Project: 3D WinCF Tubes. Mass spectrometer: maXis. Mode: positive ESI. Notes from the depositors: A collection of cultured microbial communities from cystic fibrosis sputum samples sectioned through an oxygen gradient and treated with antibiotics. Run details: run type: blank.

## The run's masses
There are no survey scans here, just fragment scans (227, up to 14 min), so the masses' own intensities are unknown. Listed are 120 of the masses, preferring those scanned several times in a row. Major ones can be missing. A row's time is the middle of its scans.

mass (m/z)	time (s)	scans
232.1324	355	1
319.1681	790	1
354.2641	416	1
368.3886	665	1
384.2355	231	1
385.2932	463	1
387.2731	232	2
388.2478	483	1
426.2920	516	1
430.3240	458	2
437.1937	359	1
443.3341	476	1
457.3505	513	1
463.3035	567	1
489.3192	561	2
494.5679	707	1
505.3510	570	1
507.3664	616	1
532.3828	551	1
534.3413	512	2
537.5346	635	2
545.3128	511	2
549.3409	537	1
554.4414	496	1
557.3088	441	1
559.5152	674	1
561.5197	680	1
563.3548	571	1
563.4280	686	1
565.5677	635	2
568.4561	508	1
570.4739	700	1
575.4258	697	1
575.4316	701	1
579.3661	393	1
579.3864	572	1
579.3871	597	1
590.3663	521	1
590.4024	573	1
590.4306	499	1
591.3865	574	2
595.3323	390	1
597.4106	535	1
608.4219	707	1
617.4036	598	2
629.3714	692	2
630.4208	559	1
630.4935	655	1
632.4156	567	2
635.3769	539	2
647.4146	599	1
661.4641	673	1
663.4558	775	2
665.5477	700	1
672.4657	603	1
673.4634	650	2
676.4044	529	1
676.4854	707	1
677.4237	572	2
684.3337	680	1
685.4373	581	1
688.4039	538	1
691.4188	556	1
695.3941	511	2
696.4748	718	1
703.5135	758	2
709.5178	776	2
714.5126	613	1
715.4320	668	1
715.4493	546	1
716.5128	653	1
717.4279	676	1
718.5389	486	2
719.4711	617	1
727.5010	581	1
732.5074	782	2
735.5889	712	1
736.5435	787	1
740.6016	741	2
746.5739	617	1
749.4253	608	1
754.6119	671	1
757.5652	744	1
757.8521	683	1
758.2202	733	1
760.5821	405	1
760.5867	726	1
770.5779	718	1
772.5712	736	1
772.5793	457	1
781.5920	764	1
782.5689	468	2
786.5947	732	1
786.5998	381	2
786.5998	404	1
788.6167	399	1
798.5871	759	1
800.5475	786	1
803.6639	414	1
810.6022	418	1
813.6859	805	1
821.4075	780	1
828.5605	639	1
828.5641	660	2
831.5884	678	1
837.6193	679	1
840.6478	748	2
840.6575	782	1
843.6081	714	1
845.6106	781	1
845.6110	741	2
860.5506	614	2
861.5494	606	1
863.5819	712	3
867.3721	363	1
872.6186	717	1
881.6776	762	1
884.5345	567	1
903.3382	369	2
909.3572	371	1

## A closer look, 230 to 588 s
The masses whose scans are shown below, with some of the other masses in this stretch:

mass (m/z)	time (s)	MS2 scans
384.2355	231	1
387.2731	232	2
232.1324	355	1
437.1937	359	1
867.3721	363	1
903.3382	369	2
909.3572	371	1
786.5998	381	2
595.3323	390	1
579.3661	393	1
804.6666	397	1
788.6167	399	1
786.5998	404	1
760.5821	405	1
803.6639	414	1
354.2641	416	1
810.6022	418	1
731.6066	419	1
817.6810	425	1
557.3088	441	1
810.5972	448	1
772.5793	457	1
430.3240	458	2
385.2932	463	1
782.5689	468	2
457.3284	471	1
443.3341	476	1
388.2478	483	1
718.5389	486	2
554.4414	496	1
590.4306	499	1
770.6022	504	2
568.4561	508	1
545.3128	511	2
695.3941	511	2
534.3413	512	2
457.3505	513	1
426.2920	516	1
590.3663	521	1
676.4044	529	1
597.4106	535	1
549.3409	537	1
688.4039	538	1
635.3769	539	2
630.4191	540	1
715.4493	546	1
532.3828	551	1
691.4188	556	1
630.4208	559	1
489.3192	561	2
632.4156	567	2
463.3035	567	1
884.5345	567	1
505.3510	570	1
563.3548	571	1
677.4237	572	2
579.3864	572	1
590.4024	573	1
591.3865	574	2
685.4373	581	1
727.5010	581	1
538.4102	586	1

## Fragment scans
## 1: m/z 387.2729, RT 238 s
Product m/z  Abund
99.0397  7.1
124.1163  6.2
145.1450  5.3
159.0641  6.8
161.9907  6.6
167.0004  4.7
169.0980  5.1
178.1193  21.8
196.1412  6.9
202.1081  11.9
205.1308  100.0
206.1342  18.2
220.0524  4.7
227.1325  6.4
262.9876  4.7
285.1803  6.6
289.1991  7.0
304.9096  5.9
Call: Composition C20H36N4NaO2+; not identified further. This scan alone may not settle the call. Confidence 0.94.
Peaks:
- m/z 145.1450 C6H17N4+
- m/z 159.0641 C6H8N4Na+
- m/z 178.1193 C9H17NNaO+
- m/z 196.1412 C8H19N3NaO+
- m/z 205.1308 C10H18N2NaO+
- m/z 285.1803 C17H26NaO2+

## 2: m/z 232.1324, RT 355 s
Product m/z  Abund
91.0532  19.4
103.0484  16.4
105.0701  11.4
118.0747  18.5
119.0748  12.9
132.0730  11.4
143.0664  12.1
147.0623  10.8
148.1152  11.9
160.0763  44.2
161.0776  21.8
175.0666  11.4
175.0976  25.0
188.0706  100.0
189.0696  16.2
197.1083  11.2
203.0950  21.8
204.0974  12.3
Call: Tentatively 7-Diethylamino-4-methylcoumarin, CCN(CC)c1ccc2c(C)cc(=O)oc2c1 (C14H17NO2, [M+H]+). Confidence 0.56. Class: Coumarins and derivatives.
Peaks:
- m/z 91.0532 C7H7+
- m/z 105.0701 C8H9+
- m/z 160.0763 C10H10NO+ (loss of C4H8O)
- m/z 188.0706 C11H10NO2+ (loss of C3H8)
Structure candidates for C14H17NO2 [M+H]+, most likely first:
- 7-Diethylamino-4-methylcoumarin, CCN(CC)c1ccc2c(C)cc(=O)oc2c1 0.56
- 7-(diethylamino)-3-methylchromen-2-one, CCN(CC)c1ccc2cc(C)c(=O)oc2c1 0.08
- something else 0.36

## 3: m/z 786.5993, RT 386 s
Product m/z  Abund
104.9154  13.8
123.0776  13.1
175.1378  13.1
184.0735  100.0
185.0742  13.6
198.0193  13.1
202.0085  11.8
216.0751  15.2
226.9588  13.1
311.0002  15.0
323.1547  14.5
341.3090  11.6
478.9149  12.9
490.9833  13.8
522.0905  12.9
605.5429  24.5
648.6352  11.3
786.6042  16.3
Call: Fragments are those of a phosphatidylcholine. Mass fits PC 36:2, C44H84NO8P, as [M+H]+. Sum composition; the individual chains are not resolved.

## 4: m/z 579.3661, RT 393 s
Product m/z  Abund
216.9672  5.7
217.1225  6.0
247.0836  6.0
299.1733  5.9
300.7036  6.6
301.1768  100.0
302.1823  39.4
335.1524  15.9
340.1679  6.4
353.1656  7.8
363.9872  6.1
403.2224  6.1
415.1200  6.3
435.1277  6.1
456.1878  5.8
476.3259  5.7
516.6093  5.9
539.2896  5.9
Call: Ion formula probably C34H52NaO6+. Confidence 0.54.
Peaks:
- m/z 217.1225 C14H17O2+
- m/z 403.2224 C25H32NaO3+

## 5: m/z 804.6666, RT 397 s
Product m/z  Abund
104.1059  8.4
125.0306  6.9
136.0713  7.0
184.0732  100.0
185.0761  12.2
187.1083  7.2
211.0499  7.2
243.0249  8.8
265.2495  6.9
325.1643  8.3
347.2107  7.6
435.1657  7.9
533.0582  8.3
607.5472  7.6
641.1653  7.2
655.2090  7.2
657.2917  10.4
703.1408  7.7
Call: Ion formula probably C45H92N2O7P+.

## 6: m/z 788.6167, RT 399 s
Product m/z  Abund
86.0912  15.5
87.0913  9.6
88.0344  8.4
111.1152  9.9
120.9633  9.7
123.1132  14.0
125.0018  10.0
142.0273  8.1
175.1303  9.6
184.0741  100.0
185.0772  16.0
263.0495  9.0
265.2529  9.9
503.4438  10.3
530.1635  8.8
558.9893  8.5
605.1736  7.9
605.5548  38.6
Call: Fragments are those of a phosphatidylcholine. Mass fits PC 36:1, C44H86NO8P, as [M+H]+.
Peaks:
- m/z 111.1152 C8H15+
- m/z 265.2529 C18H33O+
- m/z 503.4438 C33H59O3+

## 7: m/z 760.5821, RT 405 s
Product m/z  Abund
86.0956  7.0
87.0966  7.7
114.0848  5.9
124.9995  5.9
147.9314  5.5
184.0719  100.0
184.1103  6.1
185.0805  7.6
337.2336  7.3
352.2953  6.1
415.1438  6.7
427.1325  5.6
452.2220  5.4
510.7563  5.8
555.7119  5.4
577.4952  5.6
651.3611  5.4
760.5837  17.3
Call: Lipid: PC 34:1 (C42H82NO8P, [M+H]+).
Peaks:
- m/z 86.0956 C5H12N+
- m/z 124.9995 C2H6O4P+
- m/z 184.0719 C5H15NO4P+
- m/z 185.0805 C9H13O4+
- m/z 337.2336 C20H33O4+
- m/z 352.2953 C18H43NO3P+
- m/z 760.5837 precursor

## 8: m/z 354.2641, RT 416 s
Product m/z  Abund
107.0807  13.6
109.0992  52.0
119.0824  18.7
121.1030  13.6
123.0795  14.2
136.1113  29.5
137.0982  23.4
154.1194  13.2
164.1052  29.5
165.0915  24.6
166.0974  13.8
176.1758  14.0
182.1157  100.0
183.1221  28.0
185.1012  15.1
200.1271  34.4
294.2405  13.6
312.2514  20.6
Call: Composition C20H36NO4+; not identified further. Confidence 0.98.
Peaks:
- m/z 123.0795 C8H11O+
- m/z 136.1113 C9H14N+
- m/z 164.1052 C10H14NO+
- m/z 165.0915 C10H13O2+
- m/z 182.1157 C10H16NO2+
- m/z 200.1271 C10H18NO3+
- m/z 294.2405 C18H32NO2+ (loss of C2H4O2)
- m/z 312.2514 C18H34NO3+ (loss of C2H2O)

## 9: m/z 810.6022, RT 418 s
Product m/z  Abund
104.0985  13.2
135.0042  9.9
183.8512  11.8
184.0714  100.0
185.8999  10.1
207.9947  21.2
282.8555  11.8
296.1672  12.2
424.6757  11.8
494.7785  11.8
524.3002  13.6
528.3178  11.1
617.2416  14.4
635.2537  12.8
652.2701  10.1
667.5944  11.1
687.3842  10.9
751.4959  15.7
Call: Fragments are those of a phosphatidylcholine. Mass fits PC 38:4, C46H84NO8P, as [M+H]+.
Peaks:
- m/z 184.0714 C5H15NO4P+

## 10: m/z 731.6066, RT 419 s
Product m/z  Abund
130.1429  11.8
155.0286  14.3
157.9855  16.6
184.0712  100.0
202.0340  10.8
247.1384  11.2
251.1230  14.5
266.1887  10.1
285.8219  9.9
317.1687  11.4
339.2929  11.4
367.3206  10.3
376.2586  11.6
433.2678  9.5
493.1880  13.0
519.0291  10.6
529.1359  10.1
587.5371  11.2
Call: Lipid: SM 36:1;O2 (C41H83N2O6P, [M+H]+).
Peaks:
- m/z 157.9855 CH5NO6P+
- m/z 184.0712 C5H15NO4P+
- m/z 376.2586 C19H39NO4P+
- m/z 433.2678 C22H42O6P+

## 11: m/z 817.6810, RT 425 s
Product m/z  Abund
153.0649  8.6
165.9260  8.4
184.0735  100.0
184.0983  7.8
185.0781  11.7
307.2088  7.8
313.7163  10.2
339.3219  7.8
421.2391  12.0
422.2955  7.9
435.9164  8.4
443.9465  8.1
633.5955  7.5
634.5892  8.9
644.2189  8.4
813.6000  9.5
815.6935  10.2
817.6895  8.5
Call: Tentatively the lipid PC O-38:2 (C46H90NO7P, [M+NH4]+). Confidence 0.57.
Peaks:
- m/z 153.0649 C7H9N2O2+
- m/z 339.3219 C22H43O2+

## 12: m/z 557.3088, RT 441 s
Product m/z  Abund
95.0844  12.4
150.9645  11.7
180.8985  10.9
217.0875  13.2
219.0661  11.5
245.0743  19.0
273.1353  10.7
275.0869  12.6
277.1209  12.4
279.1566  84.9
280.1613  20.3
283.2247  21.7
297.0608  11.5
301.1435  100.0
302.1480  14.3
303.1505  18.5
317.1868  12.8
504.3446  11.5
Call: Ion formula probably C32H45O8+. Another ion of the same compound would help confirm this. Confidence 0.59.
Peaks:
- m/z 95.0844 C7H11+
- m/z 219.0661 C12H11O4+
- m/z 277.1209 C19H17O2+
- m/z 279.1566 C16H23O4+
- m/z 283.2247 C17H31O3+
- m/z 297.0608 C13H13O8+
- m/z 301.1435 C18H21O4+
- m/z 317.1868 C23H25O+

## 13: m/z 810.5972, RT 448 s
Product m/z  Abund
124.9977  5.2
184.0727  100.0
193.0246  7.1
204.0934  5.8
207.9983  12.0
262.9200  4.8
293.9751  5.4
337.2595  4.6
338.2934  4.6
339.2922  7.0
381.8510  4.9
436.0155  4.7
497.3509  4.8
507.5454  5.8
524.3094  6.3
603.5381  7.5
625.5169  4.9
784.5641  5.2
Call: [M+H]+ of PC 38:4, C46H84NO8P (rule-based lipid annotation).
Peaks:
- m/z 184.0727 C5H15NO4P+
- m/z 193.0246 C6H10O5P+
- m/z 207.9983 C5H7NO6P+
- m/z 507.5454 C35H71O+
- m/z 524.3094 C28H47NO6P+

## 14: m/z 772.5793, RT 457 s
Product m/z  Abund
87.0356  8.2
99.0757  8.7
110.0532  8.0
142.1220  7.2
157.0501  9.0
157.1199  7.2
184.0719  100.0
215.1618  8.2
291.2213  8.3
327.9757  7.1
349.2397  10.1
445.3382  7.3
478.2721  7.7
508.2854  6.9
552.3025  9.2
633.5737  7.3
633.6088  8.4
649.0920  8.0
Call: Ion formula probably C43H83NO8P+. Confidence 0.57.
Peaks:
- m/z 142.1220 C8H16NO+
- m/z 157.0501 C7H9O4+
- m/z 184.0719 C5H15NO4P+
- m/z 215.1618 C12H23O3+

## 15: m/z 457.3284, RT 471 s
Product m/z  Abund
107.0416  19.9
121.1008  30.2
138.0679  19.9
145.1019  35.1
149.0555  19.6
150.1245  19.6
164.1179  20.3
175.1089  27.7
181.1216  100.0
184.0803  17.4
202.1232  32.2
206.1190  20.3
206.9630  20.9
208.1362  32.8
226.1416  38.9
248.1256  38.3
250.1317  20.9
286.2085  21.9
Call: Fragments with one fitting formula: 145.1019 C11H13+, 121.1008 C9H13+. No formula scored well. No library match.

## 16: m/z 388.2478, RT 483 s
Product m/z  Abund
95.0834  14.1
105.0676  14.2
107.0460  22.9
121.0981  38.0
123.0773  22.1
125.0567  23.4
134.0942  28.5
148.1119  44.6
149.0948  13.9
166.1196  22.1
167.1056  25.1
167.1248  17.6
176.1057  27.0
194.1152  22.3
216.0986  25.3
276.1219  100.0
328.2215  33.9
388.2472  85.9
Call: Fragments with one fitting formula: 148.1119 C10H14N+. No formula scored well. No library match.

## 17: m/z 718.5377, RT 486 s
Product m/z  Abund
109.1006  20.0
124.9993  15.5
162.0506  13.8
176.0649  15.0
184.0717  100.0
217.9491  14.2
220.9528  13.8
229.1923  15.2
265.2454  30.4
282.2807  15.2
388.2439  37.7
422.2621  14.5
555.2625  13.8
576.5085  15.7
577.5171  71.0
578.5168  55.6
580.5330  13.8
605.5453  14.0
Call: Composition C39H77NO8P+; not identified further. Confidence 0.98. Class: Glycerophospholipids.
Peaks:
- m/z 109.1006 C8H13+
- m/z 124.9993 C2H6O4P+
- m/z 184.0717 C5H15NO4P+
- m/z 229.1923 C17H25+
- m/z 282.2807 C18H36NO+
- m/z 422.2621 C20H41NO6P+
- m/z 576.5085 C33H71NO4P+
- m/z 577.5171 C37H69O4+

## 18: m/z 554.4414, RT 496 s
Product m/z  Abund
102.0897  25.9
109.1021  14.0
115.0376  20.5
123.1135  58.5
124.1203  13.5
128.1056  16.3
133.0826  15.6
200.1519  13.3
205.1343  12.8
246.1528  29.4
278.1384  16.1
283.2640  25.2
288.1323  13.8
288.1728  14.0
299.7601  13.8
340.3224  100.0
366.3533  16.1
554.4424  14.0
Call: Ion formula probably C32H60NO6+. Much of the strong signal is not assigned to this ion.

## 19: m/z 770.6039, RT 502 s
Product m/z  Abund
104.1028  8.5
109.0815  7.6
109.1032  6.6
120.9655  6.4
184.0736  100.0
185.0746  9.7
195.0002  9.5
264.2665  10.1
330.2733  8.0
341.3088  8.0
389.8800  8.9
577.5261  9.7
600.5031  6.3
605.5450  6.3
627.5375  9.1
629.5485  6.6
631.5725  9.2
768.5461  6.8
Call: Likely formula C44H84NO7P ([M+H]+, ion C44H85NO7P+). Confidence 0.79. Class: Glycerophospholipids.
Peaks:
- m/z 264.2665 C18H34N+
- m/z 577.5261 C34H74O4P+
- m/z 627.5375 C41H71O4+
- m/z 629.5485 C41H73O4+

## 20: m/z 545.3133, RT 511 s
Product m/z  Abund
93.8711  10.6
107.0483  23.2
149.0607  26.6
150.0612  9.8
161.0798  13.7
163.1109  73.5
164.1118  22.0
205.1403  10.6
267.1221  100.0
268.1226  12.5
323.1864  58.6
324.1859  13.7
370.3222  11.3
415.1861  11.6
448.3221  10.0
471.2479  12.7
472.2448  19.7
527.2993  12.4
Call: Ion formula probably C31H45O8+. This scan alone may not settle the call. Confidence 0.85.
Peaks:
- m/z 107.0483 C7H7O+
- m/z 161.0798 C7H13O4+
- m/z 163.1109 C11H15O+
- m/z 267.1221 C14H19O5+
- m/z 323.1864 C18H27O5+
- m/z 527.2993 C31H43O7+ (loss of H2O)
Structure candidates for C31H44O8 [M+H]+, most likely first:
- CC(C)(C)c1cc(CCC(=O)OCC(CO)(CO)COC(=O)CCc2ccc(O)c(C(C)(C)C)c2)ccc1O 0.21
- something else 0.79

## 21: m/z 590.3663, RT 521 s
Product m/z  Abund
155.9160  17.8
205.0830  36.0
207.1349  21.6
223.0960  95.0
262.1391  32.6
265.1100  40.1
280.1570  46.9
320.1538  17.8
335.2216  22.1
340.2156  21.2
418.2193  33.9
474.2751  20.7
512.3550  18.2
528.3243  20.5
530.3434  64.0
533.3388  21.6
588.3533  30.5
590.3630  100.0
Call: Neutral losses: C2H4O2 to 530.3434. No formula scored well. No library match.

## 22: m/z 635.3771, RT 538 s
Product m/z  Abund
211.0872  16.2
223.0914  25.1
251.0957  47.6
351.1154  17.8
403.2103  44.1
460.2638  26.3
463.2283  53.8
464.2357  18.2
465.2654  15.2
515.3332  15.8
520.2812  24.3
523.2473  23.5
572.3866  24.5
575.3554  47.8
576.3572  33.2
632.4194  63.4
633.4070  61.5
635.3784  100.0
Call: Likely formula C33H56O10 ([M+Na]+, ion C33H56NaO10+). This scan alone may not settle the call. Confidence 0.75.
Peaks:
- m/z 223.0914 C10H16NaO4+
- m/z 403.2103 C21H32NaO6+
- m/z 463.2283 C23H36NaO8+
- m/z 523.2473 C25H40NaO10+
- m/z 635.3784 precursor

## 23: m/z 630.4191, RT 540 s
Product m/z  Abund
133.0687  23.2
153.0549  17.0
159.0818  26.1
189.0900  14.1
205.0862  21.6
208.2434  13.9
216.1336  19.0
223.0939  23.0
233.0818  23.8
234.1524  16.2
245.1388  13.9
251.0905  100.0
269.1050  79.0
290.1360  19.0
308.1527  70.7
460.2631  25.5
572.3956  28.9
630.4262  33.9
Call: Appears at about the same time as scan 22, and together they fit one molecule, C33H56O10, as [M+Na]+ there and [M+NH4]+ here. So this ion is probably C33H60NO10+.
Peaks:
- m/z 153.0549 C8H9O3+
- m/z 189.0900 C12H13O2+
- m/z 205.0862 C12H13O3+
- m/z 223.0939 C12H15O4+
- m/z 233.0818 C13H13O4+
- m/z 245.1388 C12H21O5+
- m/z 251.0905 C13H15O5+
- m/z 290.1360 C16H20NO4+
- m/z 630.4262 precursor

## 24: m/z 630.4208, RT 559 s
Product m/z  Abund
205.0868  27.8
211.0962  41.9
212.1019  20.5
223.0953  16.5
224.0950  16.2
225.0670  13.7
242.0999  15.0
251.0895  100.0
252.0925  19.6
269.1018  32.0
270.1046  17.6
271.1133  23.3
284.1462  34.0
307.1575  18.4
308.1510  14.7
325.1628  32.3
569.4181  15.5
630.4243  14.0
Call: Ion formula probably C33H60NO10+. This scan alone may not settle the call. Confidence 0.75.
Peaks:
- m/z 205.0868 C12H13O3+
- m/z 211.0962 C11H15O4+
- m/z 223.0953 C12H15O4+
- m/z 242.0999 C11H16NO5+
- m/z 251.0895 C13H15O5+
- m/z 269.1018 C13H17O6+
- m/z 325.1628 C17H25O6+
- m/z 630.4243 precursor

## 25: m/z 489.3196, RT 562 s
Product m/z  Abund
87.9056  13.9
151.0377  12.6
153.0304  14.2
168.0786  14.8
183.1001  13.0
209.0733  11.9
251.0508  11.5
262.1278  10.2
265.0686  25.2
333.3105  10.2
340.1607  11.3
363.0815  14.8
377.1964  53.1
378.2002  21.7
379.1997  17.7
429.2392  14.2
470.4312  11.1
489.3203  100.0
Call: Ion formula probably C27H46NaO6+. Another ion of the same compound would help confirm this.

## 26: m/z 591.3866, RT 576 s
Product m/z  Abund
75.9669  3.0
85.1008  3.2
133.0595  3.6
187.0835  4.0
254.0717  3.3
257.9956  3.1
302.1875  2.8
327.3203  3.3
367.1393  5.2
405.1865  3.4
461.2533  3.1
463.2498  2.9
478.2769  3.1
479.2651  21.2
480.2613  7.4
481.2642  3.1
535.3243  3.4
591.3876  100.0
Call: Ion formula probably C34H55O8+. This scan alone may not settle the call.

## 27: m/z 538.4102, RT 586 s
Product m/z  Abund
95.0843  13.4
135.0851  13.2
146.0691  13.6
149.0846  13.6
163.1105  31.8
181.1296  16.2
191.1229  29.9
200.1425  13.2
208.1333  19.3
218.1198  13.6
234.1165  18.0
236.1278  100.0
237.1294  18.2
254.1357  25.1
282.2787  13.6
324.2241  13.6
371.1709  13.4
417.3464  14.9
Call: Ion formula probably C31H56NO6+.

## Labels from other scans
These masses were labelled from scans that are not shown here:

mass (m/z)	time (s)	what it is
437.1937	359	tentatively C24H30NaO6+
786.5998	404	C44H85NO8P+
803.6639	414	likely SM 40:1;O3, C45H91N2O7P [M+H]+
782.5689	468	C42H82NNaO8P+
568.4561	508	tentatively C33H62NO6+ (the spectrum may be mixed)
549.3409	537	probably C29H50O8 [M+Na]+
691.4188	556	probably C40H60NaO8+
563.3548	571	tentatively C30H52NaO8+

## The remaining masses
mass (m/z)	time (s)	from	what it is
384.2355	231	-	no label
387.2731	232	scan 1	probably C20H36N4NaO2+
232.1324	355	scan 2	tentatively 7-Diethylamino-4-methylcoumarin, C14H17NO2 [M+H]+, usually a lab contaminant
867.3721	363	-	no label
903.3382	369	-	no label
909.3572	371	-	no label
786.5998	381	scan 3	PC 36:2, C44H84NO8P [M+H]+
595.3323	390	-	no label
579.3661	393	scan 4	tentatively C34H52NaO6+
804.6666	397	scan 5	perhaps an isotope peak of C45H92N2O7P+
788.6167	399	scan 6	PC 36:1, C44H86NO8P [M+H]+
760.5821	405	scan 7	PC 34:1, C42H82NO8P [M+H]+
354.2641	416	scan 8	C20H36NO4+
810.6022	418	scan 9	PC 38:4, C46H84NO8P [M+H]+
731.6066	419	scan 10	SM 36:1;O2, C41H83N2O6P [M+H]+
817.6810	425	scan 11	tentatively PC O-38:2, C46H90NO7P [M+NH4]+
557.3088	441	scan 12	tentatively C32H45O8+
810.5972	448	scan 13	PC 38:4, C46H84NO8P [M+H]+
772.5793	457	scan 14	tentatively C43H83NO8P+
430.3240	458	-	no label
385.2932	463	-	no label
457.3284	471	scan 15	no label
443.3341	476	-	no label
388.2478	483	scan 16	no label
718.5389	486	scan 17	C39H77NO8P+
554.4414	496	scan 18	tentatively C32H60NO6+ (the spectrum may be mixed)
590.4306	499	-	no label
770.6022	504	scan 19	probably C44H84NO7P [M+H]+
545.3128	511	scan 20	tentatively C31H45O8+
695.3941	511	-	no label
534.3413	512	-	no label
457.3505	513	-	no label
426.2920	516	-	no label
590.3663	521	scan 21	no label
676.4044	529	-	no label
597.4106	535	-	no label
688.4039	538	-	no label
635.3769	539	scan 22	probably C33H56O10 [M+Na]+
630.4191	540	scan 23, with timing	probably [M+NH4]+ of the molecule that gives 635.3769 (C33H56O10)
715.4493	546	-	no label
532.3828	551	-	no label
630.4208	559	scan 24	tentatively C33H60NO10+
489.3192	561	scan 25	tentatively C27H46NaO6+
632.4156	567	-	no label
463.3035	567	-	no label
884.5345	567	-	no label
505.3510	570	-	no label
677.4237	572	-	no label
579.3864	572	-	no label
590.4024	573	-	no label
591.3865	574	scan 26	tentatively C34H55O8+
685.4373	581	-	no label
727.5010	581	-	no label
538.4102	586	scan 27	tentatively C31H56NO6+

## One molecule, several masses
- At 539 s, 2 masses probably come from one molecule, C33H56O10: 635.3769 [M+Na]+ and 630.4191 [M+NH4]+.